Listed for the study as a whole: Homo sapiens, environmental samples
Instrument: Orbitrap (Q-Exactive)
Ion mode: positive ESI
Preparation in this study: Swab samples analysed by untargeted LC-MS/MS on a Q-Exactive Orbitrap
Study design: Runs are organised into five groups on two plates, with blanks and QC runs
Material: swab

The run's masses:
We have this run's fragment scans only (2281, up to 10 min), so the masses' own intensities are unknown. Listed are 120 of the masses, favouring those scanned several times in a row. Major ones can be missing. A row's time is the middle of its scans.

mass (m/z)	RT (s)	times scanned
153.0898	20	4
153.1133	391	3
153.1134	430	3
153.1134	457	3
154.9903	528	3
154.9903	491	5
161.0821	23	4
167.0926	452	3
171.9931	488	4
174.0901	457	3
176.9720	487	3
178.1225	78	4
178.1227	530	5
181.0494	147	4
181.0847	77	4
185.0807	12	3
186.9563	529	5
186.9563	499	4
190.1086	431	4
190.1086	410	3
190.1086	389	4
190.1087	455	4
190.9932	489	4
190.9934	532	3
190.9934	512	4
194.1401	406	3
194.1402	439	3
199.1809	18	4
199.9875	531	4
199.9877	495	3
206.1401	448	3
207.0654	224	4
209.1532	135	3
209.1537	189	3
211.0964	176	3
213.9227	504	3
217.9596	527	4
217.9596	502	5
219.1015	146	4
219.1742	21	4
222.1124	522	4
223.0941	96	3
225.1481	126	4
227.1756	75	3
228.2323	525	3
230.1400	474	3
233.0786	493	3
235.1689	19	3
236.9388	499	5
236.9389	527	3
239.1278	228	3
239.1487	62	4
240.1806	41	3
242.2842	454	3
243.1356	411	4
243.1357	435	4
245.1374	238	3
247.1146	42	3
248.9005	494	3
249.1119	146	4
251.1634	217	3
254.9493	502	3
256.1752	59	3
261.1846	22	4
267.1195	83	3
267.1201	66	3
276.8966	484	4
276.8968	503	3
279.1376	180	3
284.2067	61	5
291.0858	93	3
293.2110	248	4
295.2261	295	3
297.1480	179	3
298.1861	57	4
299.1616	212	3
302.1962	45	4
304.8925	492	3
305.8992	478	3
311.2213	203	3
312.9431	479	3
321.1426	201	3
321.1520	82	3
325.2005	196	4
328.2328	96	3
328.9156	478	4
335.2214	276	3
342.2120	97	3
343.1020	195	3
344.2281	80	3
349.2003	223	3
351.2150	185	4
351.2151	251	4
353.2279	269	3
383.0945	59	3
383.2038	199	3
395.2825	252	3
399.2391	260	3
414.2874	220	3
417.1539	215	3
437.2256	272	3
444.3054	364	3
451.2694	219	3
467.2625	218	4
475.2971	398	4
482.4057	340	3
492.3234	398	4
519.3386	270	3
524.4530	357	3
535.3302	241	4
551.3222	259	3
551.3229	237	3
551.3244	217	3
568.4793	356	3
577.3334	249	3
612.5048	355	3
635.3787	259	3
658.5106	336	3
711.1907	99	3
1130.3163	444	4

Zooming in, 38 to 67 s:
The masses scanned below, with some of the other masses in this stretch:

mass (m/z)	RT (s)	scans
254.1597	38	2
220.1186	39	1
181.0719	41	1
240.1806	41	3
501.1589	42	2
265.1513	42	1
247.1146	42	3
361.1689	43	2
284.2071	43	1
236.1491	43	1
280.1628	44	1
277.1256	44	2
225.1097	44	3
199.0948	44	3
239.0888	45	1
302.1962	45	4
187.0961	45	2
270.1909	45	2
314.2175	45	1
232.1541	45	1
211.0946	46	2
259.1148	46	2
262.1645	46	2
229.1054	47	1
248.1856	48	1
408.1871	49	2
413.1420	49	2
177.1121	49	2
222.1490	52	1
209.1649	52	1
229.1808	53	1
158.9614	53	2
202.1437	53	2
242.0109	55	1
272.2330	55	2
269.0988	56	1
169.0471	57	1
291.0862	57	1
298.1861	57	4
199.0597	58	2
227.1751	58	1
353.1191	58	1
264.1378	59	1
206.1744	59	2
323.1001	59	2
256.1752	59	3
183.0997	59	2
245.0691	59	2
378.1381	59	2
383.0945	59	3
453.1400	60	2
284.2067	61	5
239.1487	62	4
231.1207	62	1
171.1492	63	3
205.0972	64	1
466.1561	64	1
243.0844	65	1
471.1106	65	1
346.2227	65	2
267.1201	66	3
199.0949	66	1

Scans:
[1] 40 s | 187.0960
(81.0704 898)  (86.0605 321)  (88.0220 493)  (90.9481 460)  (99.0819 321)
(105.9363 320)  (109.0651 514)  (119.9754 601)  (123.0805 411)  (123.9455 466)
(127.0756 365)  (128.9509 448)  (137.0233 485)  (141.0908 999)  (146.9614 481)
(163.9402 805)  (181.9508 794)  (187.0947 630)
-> Mass differences fit CH2O2 to 141.0908, C2H4O2 to 127.0756, CH2O2 + H2O to 123.0805. Low-mass fragments fit 141.0908 C8H13O2+, 127.0756 C7H11O2+, 123.0805 C8H11O+, 109.0651 C7H9O+, 81.0704 C6H9+.

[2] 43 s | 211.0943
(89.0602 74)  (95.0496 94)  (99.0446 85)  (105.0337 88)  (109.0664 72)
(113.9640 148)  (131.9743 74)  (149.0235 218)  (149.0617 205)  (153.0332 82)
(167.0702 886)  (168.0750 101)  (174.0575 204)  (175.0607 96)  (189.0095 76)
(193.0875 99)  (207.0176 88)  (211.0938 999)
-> Tentative composition C9H16NaO4+. A better scan would help confirm this.

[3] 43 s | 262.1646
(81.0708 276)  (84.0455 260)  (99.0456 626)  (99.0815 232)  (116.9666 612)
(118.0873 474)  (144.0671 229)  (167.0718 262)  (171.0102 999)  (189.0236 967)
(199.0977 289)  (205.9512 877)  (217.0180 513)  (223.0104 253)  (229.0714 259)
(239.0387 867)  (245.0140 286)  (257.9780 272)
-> Tentative composition C12H24NO5+. A better scan would help confirm this. Some main peaks are unassigned, so the spectrum may be mixed.

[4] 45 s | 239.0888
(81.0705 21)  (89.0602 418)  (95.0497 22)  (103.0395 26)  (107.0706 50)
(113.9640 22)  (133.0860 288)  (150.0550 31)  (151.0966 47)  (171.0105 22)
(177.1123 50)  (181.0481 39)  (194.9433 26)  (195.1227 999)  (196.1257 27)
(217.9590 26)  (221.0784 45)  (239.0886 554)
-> The ion is C10H16NaO5+. A better scan would help confirm this.

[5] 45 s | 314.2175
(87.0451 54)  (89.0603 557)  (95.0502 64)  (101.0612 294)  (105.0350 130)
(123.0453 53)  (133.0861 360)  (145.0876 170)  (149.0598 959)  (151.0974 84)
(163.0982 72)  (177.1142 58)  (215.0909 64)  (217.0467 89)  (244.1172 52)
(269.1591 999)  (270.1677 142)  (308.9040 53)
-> Tentative composition C13H32NO7+.
Fragment ions:
m/z 269.1591 C11H25O7+ loss of C2H7N
m/z 151.0974 C6H15O4+
m/z 149.0598 C9H9O2+
m/z 89.0603 C4H9O2+

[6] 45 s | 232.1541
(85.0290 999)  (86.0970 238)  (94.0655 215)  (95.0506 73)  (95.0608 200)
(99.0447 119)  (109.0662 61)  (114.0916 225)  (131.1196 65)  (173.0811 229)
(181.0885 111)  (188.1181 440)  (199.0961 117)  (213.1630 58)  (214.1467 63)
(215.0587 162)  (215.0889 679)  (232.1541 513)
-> Tentative composition C11H22NO4+.
Fragment ions:
m/z 232.1541 C11H22NO4+ precursor
m/z 173.0811 C8H13O4+ loss of C3H9N
m/z 114.0916 C6H12NO+
m/z 99.0447 C5H7O2+
m/z 94.0655 C6H8N+
m/z 86.0970 C5H12N+
m/z 85.0290 C4H5O2+

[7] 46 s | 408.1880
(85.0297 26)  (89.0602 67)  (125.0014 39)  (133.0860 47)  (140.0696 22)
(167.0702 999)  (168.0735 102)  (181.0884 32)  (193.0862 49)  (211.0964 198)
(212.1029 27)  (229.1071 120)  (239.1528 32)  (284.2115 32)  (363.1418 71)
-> Tentatively COc1cc(CC(O)CO)cc(OC)c1OC1OC(CO)C(O)C(O)C1O or a related isomer (C17H26O10, [M+NH4]+).
Fragment ions:
m/z 229.1071 C11H17O5+
m/z 211.0964 C11H15O4+
m/z 193.0862 C11H13O3+
m/z 167.0702 C9H11O3+
m/z 89.0602 C4H9O2+

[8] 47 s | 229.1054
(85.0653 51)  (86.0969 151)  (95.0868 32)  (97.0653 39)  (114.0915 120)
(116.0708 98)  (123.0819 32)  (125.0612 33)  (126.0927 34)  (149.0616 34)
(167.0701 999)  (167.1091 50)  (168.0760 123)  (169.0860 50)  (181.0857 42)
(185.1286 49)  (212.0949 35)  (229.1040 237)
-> Low-mass fragments fit 86.0969 C5H12N+, 85.0653 C5H9O+. Commonly read as 86.0969 (leucine or isoleucine immonium), though other structures fit.

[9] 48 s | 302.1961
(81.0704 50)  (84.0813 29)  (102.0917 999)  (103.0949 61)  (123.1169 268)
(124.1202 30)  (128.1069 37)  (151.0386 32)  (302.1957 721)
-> Tentatively CC1(C)CC(OC(=O)CCC(=O)O)CC(C)(C)N1CCO (C15H27NO5, [M+H]+).
Fragment ions:
m/z 302.1957 C15H28NO5+ precursor
m/z 123.1169 C9H15+
m/z 102.0917 C5H12NO+
m/z 81.0704 C6H9+
Ranked candidates for C15H27NO5 [M+H]+:
CC1(C)CC(OC(=O)CCC(=O)O)CC(C)(C)N1CCO: 66%
CC1(C)CC(O)CC(C)(C)N1CCOC(=O)CCC(=O)O: 5%
CCON1C(C)(C)CC(OC(=O)CCC(=O)O)CC1(C)C: 4%
CC(O)N1C(C)(C)CC(OC(=O)CCC(=O)O)CC1(C)C: 3%
other: 22%

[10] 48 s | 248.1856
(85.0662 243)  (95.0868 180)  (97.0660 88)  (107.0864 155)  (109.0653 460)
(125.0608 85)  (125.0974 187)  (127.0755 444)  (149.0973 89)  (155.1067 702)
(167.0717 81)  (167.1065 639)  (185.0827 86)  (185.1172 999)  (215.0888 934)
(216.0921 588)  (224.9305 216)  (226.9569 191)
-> Tentative composition C12H26NO4+. A better scan would help confirm this.
Fragment ions:
m/z 185.1172 C10H17O3+
m/z 167.1065 C10H15O2+
m/z 155.1067 C9H15O2+
m/z 127.0755 C7H11O2+
m/z 109.0653 C7H9O+
m/z 107.0864 C8H11+
Ranked candidates for C12H22O4 [M+NH4]+:
9-O-ethyl 1-O-methyl nonanedioate, CCOC(=O)CCCCCCCC(=O)OC: 13%
10-ethoxy-10-oxodecanoic acid, CCOC(=O)CCCCCCCCC(=O)O: 7%
other: 80%

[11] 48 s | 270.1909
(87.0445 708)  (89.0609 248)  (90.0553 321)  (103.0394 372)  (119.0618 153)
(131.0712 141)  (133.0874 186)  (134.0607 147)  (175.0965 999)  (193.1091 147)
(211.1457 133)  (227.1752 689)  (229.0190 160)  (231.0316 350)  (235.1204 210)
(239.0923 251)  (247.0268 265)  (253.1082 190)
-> Tentative composition C11H28NO6+.

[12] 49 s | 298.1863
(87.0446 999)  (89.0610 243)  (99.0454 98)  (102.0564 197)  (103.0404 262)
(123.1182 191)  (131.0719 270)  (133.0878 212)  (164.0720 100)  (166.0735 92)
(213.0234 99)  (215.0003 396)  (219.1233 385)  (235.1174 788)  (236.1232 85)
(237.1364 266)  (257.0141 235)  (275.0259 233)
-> The ion is C12H28NO7+. A better scan would help confirm this.

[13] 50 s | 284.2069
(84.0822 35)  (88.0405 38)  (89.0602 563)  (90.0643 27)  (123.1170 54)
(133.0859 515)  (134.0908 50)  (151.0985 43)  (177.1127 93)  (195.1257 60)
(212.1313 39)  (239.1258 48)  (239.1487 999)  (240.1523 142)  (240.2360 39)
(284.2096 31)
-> Tentatively 3,6,9,12,15-Pentaoxaheptadecan-1-ol, CCOCCOCCOCCOCCOCCO (C12H26O6, [M+NH4]+). Likely class: Organooxygen compounds.
Fragment ions:
m/z 284.2096 C12H30NO6+ precursor
m/z 239.1487 C10H23O6+ loss of C2H7N
m/z 123.1170 C9H15+
m/z 89.0602 C4H9O2+
Ranked candidates for C12H26O6 [M+NH4]+:
3,6,9,12,15-Pentaoxaheptadecan-1-ol, CCOCCOCCOCCOCCOCCO: 54%
other: 46%

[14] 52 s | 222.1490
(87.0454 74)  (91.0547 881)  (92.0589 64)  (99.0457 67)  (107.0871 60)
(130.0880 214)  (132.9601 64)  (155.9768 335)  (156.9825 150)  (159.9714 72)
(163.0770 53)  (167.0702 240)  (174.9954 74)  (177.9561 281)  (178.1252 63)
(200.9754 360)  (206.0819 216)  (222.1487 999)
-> Tentative composition C13H20NO2+. A better scan would help confirm this.

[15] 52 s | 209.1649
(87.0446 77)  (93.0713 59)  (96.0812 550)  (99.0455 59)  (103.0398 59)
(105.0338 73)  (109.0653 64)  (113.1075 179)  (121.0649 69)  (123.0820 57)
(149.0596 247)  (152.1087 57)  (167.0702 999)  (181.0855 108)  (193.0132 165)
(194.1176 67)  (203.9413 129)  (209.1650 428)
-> Tentative composition C12H21N2O+. A better scan would help confirm this.

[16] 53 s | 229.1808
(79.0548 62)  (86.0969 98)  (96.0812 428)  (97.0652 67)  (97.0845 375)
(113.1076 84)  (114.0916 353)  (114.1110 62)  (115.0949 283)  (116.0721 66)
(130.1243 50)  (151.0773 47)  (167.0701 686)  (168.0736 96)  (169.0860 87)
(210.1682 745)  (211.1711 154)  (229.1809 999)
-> Low-mass fragments fit 97.0652 C6H9O+.

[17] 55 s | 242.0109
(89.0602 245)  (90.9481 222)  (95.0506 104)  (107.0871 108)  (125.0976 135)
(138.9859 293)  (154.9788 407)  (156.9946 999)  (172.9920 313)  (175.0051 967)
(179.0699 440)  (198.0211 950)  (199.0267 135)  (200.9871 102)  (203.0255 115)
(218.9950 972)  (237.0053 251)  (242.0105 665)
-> Probably not a sample metabolite as such: iron adduct ion, FeC8H12NO4+.

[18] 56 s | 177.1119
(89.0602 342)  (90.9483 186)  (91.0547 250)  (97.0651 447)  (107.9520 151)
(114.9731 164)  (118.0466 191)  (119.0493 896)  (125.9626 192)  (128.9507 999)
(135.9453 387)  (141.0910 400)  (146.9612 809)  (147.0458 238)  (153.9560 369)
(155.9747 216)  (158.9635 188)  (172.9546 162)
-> Likely formula C8H16O4 ([M+H]+, ion C8H17O4+). Some main peaks are unassigned, so the spectrum may be mixed.

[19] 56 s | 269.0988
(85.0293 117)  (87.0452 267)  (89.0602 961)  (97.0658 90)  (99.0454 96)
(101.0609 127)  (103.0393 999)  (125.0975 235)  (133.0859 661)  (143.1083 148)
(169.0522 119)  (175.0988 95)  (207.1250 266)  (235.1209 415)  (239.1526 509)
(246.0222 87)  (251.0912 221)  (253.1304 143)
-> Low-mass fragments fit 103.0393 C4H7O3+, 89.0602 C4H9O2+. Commonly read as 89.0602 (polyethylene glycol unit), though other structures fit.

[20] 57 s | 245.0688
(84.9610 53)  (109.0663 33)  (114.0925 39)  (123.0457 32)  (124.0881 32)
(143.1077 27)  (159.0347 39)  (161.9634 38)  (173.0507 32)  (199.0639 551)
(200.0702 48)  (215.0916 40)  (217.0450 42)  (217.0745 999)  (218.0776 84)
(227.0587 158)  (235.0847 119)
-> Reads as metal adduct ion.

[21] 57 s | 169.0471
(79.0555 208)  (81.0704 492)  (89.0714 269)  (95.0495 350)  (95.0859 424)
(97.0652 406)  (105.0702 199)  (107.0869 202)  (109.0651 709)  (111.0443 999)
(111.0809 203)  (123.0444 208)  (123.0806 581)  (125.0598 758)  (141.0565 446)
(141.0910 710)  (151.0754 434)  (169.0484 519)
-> Tentative composition C6H10NaO4+. A better scan would help confirm this. Some main peaks are unassigned, so the spectrum may be mixed.

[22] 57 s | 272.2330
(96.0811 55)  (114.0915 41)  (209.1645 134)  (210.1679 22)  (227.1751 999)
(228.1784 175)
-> Mass differences fit C2H7N to 227.1751. Tentative formulas, best first: C14H30N3O2+, score 0.73. The first would be C14H29N3O2 as [M+H]+. If C14H30N3O2+: assigned ions: 227.1751 C12H23N2O2+, 209.1645 C12H21N2O+, 114.0915 C6H12NO+, 96.0811 C6H10N+.

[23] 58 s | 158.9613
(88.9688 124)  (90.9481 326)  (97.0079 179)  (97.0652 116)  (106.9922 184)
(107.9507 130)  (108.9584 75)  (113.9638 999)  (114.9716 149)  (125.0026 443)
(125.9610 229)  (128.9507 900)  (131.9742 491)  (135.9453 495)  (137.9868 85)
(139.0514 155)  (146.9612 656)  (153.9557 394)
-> Reads as salt cluster ion.

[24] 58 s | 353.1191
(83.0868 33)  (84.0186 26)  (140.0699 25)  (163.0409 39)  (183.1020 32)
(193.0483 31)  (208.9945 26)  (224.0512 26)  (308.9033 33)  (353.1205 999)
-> Tentative composition C15H22NaO8+. A better scan would help confirm this.

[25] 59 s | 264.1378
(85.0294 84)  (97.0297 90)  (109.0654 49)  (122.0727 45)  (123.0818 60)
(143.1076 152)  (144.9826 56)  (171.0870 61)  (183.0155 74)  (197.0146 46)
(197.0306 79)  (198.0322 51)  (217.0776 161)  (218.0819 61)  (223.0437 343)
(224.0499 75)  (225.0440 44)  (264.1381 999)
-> Low-mass fragments fit 109.0654 C7H9O+.

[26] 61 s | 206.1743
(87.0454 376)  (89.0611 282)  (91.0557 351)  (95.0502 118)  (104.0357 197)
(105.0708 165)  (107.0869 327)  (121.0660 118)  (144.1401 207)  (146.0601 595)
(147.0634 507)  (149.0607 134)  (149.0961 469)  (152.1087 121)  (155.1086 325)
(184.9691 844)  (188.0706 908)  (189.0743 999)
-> Tentative composition C10H24NO3+. A better scan would help confirm this. Some main peaks are unassigned, so the spectrum may be mixed.

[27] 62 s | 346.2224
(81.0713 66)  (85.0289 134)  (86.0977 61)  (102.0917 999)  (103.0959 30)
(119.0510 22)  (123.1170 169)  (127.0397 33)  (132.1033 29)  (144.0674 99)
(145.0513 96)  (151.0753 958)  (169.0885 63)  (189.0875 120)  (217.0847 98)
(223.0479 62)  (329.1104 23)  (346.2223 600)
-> Likely formula C17H31NO6 ([M+H]+, ion C17H32NO6+). A better scan would help confirm this.
Fragment ions:
m/z 346.2223 C17H32NO6+ precursor
m/z 151.0753 C9H11O2+
m/z 123.1170 C9H15+
m/z 102.0917 C5H12NO+
m/z 85.0289 C4H5O2+
Ranked candidates for C17H31NO6 [M+H]+:
CC1(C)CC(O)CC(C)(C)N1CCOC(=O)CCC(=O)OCCO (in silico): 15%
COC(=O)CC(OCCN1C(C)(C)CC(O)CC1(C)C)C(=O)OC: 4%
other: 81%

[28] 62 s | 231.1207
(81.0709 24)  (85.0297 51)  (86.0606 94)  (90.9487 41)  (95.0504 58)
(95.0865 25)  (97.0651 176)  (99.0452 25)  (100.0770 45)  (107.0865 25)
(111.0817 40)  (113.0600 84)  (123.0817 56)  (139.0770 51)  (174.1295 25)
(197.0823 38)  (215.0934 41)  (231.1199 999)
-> Low-mass fragments fit 86.0606 C4H8NO+.

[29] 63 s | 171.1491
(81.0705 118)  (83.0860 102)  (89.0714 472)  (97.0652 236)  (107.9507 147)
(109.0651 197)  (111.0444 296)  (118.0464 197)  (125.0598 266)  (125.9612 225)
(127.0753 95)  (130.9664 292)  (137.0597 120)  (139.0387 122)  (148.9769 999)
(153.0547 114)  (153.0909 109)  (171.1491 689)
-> Tentative composition C9H19N2O+. Some main peaks are unassigned, so the spectrum may be mixed.

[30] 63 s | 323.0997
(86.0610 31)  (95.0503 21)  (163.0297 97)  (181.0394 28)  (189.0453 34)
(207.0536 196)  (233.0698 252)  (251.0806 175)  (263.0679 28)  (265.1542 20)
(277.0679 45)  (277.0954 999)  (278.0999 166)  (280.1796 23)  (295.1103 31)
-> Reads as metal adduct ion.

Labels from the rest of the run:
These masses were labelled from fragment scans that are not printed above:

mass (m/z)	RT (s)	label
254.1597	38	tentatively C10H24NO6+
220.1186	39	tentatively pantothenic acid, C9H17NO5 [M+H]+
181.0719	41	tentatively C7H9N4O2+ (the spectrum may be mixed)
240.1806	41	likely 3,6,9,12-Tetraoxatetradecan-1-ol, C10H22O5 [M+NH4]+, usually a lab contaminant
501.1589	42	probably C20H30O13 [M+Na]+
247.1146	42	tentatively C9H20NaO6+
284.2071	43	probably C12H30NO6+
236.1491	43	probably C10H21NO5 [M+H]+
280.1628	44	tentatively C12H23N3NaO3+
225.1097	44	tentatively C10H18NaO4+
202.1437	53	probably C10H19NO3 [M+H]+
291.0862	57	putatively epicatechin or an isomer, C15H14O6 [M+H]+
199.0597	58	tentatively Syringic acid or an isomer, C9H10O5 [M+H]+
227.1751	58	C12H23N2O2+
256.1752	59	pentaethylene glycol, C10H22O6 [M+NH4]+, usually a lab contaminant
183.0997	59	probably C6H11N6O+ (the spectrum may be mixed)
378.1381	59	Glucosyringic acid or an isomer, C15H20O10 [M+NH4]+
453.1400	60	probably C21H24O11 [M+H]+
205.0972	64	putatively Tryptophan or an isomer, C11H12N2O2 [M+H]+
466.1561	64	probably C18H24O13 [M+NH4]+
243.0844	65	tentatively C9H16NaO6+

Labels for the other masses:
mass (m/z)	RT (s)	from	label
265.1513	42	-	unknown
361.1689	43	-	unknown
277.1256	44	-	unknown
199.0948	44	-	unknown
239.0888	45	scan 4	probably C10H16NaO5+
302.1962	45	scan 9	tentatively CC1(C)CC(OC(=O)CCC(=O)O)CC(C)(C)N1CCO, C15H27NO5 [M+H]+, usually a lab contaminant
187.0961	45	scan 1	unknown
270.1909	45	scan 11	tentatively C11H28NO6+
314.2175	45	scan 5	tentatively C13H32NO7+
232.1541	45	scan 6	tentatively C11H22NO4+
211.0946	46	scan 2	tentatively C9H16NaO4+
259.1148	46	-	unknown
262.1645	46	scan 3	tentatively C12H24NO5+ (the spectrum may be mixed)
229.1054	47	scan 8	unknown
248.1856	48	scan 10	tentatively C12H26NO4+
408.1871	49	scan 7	tentatively COc1cc(CC(O)CO)cc(OC)c1OC1OC(CO)C(O)C(O)C1O or an isomer, C17H26O10 [M+NH4]+
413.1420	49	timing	probably [M+Na]+ of the molecule that gives 408.1871 (tentatively COc1cc(CC(O)CO)cc(OC)c1OC1OC(CO)C(O)C(O)C1O or an isomer)
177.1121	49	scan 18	probably C8H16O4 [M+H]+ (the spectrum may be mixed)
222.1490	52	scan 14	tentatively C13H20NO2+
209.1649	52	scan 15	tentatively C12H21N2O+
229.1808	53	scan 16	unknown
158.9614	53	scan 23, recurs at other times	probably a salt cluster ion (perhaps background, or a peak's tail)
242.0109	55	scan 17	probably an iron adduct ion
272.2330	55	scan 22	unknown
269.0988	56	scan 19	unknown
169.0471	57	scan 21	tentatively C6H10NaO4+ (the spectrum may be mixed)
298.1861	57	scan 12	probably C12H28NO7+
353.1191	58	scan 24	tentatively C15H22NaO8+
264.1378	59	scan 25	unknown
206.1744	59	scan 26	tentatively C10H24NO3+ (the spectrum may be mixed)
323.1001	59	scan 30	probably a metal adduct ion
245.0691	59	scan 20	probably a metal adduct ion
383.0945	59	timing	probably [M+Na]+ of the molecule that gives 378.1381 (Glucosyringic acid or an isomer)
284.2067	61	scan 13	tentatively 3,6,9,12,15-Pentaoxaheptadecan-1-ol, C12H26O6 [M+NH4]+, usually a lab contaminant
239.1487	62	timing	probably [M+H]+ of the molecule that gives 256.1752 (pentaethylene glycol), usually a lab contaminant
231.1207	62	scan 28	unknown
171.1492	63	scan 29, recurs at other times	tentatively C9H19N2O+ (the spectrum may be mixed) (perhaps background, or a peak's tail)
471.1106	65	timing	probably [M+Na]+ of the molecule that gives 466.1561 (C18H24O13)
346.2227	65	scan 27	probably C17H31NO6 [M+H]+
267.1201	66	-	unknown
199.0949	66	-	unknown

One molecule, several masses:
- At 49 s, 2 masses probably come from one molecule, tentatively COc1cc(CC(O)CO)cc(OC)c1OC1OC(CO)C(O)C(O)C1O or an isomer (C17H26O10): 408.1871 [M+NH4]+ and 413.1420 [M+Na]+.
- At 59 s, 2 masses probably come from one molecule, pentaethylene glycol (C10H22O6), usually a lab contaminant: 256.1752 [M+NH4]+ and 239.1487 [M+H]+.
- At 59 s, 2 masses probably come from one molecule, Glucosyringic acid or an isomer (C15H20O10): 378.1381 [M+NH4]+ and 383.0945 [M+Na]+.
- At 64 s, 2 masses probably come from one molecule, C18H24O13: 466.1561 [M+NH4]+ and 471.1106 [M+Na]+.